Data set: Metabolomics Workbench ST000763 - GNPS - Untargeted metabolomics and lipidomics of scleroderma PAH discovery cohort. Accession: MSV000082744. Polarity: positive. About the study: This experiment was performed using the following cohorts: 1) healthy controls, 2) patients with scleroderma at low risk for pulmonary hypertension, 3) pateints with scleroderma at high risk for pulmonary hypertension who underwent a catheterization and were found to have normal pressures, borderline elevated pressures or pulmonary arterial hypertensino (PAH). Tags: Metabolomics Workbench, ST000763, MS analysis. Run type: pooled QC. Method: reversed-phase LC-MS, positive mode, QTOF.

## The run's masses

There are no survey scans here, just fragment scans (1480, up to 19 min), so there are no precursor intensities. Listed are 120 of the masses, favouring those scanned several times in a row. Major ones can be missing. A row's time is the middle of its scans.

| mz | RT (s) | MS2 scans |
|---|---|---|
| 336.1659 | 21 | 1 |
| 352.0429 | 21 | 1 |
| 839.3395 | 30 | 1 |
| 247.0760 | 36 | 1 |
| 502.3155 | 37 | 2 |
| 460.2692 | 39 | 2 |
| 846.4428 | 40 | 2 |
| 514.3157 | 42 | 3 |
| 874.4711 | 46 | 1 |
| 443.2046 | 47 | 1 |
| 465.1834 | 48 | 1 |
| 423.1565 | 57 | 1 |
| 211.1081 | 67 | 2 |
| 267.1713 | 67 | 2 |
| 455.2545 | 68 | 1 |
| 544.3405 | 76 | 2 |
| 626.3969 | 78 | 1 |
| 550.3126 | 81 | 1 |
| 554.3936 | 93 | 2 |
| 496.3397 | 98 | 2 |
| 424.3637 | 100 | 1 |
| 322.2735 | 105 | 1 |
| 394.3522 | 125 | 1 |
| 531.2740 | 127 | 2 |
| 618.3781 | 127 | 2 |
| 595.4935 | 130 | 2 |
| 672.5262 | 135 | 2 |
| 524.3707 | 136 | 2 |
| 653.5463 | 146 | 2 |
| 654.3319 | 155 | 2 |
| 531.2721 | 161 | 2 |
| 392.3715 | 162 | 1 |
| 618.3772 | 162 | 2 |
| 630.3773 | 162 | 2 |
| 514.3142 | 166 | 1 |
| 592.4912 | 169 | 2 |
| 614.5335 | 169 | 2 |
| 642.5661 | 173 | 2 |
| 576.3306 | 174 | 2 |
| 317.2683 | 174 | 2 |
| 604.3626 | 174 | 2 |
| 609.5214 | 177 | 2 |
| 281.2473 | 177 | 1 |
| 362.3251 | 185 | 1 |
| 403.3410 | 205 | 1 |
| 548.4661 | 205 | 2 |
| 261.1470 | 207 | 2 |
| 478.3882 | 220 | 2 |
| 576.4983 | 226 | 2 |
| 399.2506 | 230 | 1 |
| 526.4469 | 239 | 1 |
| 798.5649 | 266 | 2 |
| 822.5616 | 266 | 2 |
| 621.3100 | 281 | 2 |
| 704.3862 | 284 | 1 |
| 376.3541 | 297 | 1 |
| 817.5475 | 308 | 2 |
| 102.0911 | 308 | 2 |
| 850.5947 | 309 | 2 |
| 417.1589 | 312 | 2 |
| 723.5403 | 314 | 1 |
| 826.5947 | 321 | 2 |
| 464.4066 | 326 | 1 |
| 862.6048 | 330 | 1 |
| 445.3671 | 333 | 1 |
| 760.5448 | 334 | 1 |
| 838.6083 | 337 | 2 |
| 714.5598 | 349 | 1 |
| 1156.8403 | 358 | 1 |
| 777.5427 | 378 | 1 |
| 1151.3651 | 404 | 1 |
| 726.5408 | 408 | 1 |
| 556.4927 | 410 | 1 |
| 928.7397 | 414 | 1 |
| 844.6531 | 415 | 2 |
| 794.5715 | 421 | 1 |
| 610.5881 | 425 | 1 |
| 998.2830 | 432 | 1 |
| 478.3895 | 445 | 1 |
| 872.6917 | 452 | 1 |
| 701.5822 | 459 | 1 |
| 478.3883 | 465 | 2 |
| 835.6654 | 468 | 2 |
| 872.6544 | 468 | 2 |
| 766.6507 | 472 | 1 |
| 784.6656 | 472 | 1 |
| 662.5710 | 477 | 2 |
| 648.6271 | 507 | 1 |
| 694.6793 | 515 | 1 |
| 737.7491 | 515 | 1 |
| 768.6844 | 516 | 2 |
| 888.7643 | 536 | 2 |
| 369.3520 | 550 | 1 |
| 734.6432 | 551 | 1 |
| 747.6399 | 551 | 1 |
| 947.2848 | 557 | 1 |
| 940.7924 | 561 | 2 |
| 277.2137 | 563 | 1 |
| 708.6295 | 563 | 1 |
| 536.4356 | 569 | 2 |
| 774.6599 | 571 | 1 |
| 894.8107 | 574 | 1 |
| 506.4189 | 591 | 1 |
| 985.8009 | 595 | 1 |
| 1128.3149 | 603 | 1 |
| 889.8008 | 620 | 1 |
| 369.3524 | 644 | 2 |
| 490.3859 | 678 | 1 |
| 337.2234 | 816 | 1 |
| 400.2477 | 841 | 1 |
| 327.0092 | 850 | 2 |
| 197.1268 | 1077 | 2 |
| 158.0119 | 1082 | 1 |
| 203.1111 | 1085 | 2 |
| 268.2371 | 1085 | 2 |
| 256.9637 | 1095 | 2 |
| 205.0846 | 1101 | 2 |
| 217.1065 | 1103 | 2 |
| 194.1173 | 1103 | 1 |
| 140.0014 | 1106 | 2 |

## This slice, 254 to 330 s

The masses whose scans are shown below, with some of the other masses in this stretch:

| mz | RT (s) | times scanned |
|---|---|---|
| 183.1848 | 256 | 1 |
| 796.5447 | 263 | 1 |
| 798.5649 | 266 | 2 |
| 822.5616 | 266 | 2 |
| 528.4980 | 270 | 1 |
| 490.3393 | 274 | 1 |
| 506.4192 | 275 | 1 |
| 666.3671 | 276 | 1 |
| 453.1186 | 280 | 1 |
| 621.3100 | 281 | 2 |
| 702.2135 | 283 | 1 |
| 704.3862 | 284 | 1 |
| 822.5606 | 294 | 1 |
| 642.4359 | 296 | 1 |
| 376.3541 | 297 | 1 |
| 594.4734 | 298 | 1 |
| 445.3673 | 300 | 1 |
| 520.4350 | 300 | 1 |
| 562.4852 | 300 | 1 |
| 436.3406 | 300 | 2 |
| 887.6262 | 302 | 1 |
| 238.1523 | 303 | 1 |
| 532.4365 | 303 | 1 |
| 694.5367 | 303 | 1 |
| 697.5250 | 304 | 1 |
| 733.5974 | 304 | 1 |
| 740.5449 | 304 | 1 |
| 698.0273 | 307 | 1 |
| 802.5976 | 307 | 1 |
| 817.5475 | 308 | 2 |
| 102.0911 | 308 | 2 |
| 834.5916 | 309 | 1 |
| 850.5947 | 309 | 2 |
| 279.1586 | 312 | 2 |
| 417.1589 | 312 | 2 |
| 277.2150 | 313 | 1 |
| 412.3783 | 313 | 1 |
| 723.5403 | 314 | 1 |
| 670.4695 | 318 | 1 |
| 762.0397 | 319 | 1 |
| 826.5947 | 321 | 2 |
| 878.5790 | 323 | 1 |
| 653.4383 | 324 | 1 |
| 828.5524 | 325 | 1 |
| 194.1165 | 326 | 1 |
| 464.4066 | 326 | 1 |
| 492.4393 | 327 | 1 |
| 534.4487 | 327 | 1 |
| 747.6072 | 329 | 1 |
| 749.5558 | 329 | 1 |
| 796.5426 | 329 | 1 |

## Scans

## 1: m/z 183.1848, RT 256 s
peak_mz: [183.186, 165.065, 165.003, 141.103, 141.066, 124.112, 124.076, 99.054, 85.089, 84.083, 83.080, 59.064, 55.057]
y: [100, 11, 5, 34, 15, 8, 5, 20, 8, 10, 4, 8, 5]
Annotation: Neutral losses: C3H9N to 124.112. Fragments with one fitting formula: 124.112 C8H14N+. Formula: undetermined. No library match.

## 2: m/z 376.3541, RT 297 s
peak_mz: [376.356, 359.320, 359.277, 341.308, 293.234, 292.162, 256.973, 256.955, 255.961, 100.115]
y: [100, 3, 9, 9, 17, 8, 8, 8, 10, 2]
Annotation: Tentative composition C23H47NNaO+. This ion alone may not settle the call.

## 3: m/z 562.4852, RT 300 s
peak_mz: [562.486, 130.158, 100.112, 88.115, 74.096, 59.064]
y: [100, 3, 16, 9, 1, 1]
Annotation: Fragments with one fitting formula: 130.158 C8H20N+, 100.112 C6H14N+, 74.096 C4H12N+. Formula: undetermined. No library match.

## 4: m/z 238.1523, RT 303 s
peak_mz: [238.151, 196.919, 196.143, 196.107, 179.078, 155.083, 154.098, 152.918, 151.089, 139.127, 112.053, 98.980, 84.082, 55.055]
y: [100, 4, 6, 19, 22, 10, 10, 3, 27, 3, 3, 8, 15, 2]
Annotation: Neutral losses: C2H2O to 196.143. Fragments with one fitting formula: 55.055 C4H7+. Formula: undetermined. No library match.

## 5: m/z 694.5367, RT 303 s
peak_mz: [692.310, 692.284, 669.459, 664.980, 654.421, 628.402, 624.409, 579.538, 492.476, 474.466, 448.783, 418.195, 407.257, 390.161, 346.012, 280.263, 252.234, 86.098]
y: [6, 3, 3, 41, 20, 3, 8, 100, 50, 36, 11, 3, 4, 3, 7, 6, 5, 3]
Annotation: Tentative composition C37H77NO8P+. This scan alone may not settle the call.

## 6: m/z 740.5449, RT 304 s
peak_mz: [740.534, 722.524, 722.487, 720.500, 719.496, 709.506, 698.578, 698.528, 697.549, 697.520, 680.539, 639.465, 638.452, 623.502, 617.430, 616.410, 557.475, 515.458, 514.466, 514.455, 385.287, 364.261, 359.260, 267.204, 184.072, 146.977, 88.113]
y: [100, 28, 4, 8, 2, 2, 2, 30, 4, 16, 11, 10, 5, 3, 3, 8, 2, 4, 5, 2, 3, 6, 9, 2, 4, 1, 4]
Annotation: Tentative composition C38H79NO10P+. This ion alone may not settle the call.

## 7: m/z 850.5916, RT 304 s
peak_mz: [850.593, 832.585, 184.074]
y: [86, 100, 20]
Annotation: Probably PC 40:6;O, C48H84NO9P, as [M+H]+.
Peak assignments: m/z 184.074 C5H15NO4P+; m/z 832.585 C48H83NO8P+; m/z 850.593 precursor

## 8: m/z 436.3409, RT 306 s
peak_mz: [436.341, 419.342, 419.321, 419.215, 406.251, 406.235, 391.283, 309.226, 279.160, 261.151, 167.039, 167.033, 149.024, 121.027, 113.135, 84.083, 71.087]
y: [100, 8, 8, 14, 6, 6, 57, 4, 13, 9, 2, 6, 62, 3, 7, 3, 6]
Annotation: Tentative composition C26H46NO4+. This scan alone may not settle the call.
Chance of each structure for C26H42O4 [M+NH4]+: 0.14 Dinonyl phthalate, CCCCCCCCCOC(=O)c1ccccc1C(=O)OCCCCCCCCC; 0.09 Octyl decyl phthalate, CCCCCCCCCCOC(=O)c1ccccc1C(=O)OCCCCCCCC; 0.05 1-O-heptyl 2-O-undecyl benzene-1,2-dicarboxylate, CCCCCCCCCCCOC(=O)c1ccccc1C(=O)OCCCCCCC; 0.03 2-octadecoxycarbonylbenzoic acid, CCCCCCCCCCCCCCCCCCOC(=O)c1ccccc1C(=O)O; 0.69 something else
Peak assignments: m/z 149.024 C8H5O3+; m/z 279.160 C16H23O4+; m/z 391.283 C24H39O4+; m/z 419.342 C26H45NO3+•; m/z 436.341 precursor

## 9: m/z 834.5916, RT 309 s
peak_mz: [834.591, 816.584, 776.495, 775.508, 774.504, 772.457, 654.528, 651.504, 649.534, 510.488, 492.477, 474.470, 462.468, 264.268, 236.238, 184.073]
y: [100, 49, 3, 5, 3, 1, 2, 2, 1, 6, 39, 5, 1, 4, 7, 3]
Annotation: Tentatively the lipid Hex2Cer 32:1;O2 (C44H83NO13, [M+H]+).
Peak assignments: m/z 236.238 C16H30N+; m/z 264.268 C18H34N+; m/z 474.470 C32H60NO+; m/z 492.477 C32H62NO2+; m/z 510.488 C32H64NO3+; m/z 651.504 C35H71O10+; m/z 654.528 C38H72NO7+; m/z 816.584 C44H82NO12+; m/z 834.591 precursor

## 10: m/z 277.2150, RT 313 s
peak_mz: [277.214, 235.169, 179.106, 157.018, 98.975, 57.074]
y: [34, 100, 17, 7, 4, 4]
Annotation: Neutral losses: C3H6 to 235.169. Tentative formulas, best first: C18H29O2+ 0.27. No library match.

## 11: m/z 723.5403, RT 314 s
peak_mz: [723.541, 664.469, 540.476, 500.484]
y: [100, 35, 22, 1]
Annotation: Tentatively the lipid SM 34:2;O2 (C39H77N2O6P, [M+Na]+).
Peak assignments: m/z 664.469 C36H68NNaO6P+; m/z 723.541 precursor

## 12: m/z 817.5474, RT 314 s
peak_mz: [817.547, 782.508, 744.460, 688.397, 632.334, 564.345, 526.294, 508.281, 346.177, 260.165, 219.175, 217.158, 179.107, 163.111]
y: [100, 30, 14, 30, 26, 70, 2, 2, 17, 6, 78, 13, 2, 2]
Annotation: Ion C48H73N4O7+, likely [M+NH4]+ of C48H69N3O7; structure open. Likely class: Benzene and substituted derivatives.
Chance of each structure for C48H69N3O7 [M+NH4]+: 0.12 CC(C)(C)c1cc(Cn2c(=O)n(Cc3cc(C(C)(C)C)c(O)c(C(C)(C)C)c3)c(=O)n(C(O)c3cc(C(C)(C)C)c(O)c(C(C)(C)C)c3)c2=O)cc(C(C)(C)C)c1O (in silico); 0.04 CC(C)(C)c1cc(Cn2c(=O)n(Cc3cc(C(C)(C)C)c(O)c(C(C)(C)C)c3)c(=O)n(Cc3cc(C(C)(C)C)c(O)c(C(C)(C)CO)c3)c2=O)cc(C(C)(C)C)c1O (in silico); 0.84 something else
Peak assignments: m/z 217.158 C15H21O+; m/z 219.175 C15H23O+; m/z 260.165 C16H22NO2+; m/z 346.177 C18H24N3O4+; m/z 564.345 C33H46N3O5+; m/z 632.334 C36H46N3O7+; m/z 688.397 C40H54N3O7+; m/z 744.460 C44H62N3O7+; m/z 782.508 C48H68N3O6+; m/z 817.547 precursor

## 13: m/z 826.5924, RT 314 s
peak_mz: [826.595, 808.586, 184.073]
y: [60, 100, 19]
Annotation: Ion C46H85NO9P+, likely [M+H]+ of C46H84NO9P; structure open. Likely class: Glycerophospholipids.
Peak assignments: m/z 184.073 C5H15NO4P+; m/z 808.586 C46H83NO8P+; m/z 826.595 precursor

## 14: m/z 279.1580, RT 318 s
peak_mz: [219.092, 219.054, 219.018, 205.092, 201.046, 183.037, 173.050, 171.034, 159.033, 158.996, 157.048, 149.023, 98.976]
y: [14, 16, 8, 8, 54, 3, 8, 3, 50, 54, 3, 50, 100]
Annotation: Probably not a sample metabolite as such: calcium adduct ion, CaC10H27N2O4+.

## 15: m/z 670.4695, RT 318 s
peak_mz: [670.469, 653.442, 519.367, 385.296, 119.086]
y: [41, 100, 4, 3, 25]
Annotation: Ion C40H64NO7+, likely [M+NH4]+ of C40H60O7; structure open.
Peak assignments: m/z 119.086 C9H11+; m/z 519.367 C31H51O6+; m/z 653.442 C40H61O7+; m/z 670.469 precursor

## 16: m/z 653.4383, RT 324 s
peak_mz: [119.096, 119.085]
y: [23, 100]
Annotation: Tentative composition C40H61O7+. This ion alone may not settle the call.
Peak assignments: m/z 119.085 C9H11+

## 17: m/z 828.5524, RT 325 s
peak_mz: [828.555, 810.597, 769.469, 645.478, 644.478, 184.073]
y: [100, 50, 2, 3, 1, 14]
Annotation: Tentative composition C48H79NO8P+.

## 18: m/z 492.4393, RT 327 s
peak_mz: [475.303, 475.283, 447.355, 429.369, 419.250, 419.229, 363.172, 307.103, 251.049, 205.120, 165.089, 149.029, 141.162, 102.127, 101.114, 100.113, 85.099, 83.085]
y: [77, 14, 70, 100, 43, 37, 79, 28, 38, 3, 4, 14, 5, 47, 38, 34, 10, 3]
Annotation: Tentative composition C31H58NO3+. This scan alone may not settle the call.

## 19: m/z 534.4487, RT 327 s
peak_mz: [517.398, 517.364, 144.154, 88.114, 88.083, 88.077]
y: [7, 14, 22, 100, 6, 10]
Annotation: Tentative composition C33H60NO4+. This scan alone may not settle the call.

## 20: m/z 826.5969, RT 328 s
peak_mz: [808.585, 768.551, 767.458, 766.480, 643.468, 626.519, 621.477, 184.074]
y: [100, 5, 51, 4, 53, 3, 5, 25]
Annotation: Probably PC 38:4;O, C46H84NO9P, as [M+H]+. This ion alone may not settle the call.
Peak assignments: m/z 184.074 C5H15NO4P+; m/z 768.551 C43H79NO8P+; m/z 808.585 C46H83NO8P+

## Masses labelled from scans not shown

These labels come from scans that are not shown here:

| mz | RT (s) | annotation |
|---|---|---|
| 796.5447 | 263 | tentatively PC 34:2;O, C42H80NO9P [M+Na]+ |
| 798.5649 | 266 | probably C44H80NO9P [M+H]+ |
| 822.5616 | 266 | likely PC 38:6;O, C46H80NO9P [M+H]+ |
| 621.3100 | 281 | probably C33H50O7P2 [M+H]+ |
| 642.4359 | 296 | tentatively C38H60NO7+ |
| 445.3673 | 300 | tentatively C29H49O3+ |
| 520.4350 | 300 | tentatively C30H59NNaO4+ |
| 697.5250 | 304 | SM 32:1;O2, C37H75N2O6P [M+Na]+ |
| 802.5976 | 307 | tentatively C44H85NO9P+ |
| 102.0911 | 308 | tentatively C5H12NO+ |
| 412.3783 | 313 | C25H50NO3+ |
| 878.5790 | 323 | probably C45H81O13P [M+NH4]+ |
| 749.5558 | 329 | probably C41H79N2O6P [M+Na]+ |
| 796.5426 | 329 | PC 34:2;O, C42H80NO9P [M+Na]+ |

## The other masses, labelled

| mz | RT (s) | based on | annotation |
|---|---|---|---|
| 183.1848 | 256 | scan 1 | no label |
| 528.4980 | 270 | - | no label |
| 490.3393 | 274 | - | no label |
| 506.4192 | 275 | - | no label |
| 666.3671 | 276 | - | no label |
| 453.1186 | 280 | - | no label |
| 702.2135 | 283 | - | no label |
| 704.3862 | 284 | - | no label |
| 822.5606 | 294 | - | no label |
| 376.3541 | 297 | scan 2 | tentatively C23H47NNaO+ |
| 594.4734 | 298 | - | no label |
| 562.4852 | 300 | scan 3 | no label |
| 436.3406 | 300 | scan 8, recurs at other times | tentatively C26H46NO4+ (perhaps background, or a peak's tail) |
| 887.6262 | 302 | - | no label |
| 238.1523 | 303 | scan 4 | no label |
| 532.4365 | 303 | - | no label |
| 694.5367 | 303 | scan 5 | tentatively C37H77NO8P+ |
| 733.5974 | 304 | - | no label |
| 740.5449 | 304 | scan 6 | tentatively C38H79NO10P+ |
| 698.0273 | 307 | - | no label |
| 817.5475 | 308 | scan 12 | probably C48H69N3O7 [M+NH4]+ |
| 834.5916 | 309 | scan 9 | tentatively Hex2Cer 32:1;O2, C44H83NO13 [M+H]+ |
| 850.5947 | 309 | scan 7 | likely PC 40:6;O, C48H84NO9P [M+H]+ |
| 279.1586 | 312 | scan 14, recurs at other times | probably a calcium adduct ion (perhaps background, or a peak's tail) |
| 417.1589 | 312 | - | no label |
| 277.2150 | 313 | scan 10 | no label |
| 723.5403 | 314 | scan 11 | tentatively SM 34:2;O2, C39H77N2O6P [M+Na]+ |
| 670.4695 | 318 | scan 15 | probably C40H60O7 [M+NH4]+ |
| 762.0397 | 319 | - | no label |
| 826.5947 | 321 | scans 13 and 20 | likely PC 38:4;O, C46H84NO9P [M+H]+ |
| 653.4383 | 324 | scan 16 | tentatively C40H61O7+ |
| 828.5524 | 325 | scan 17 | tentatively C48H79NO8P+ |
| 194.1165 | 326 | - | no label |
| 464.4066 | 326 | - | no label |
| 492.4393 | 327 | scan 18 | tentatively C31H58NO3+ |
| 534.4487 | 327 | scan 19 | tentatively C33H60NO4+ |
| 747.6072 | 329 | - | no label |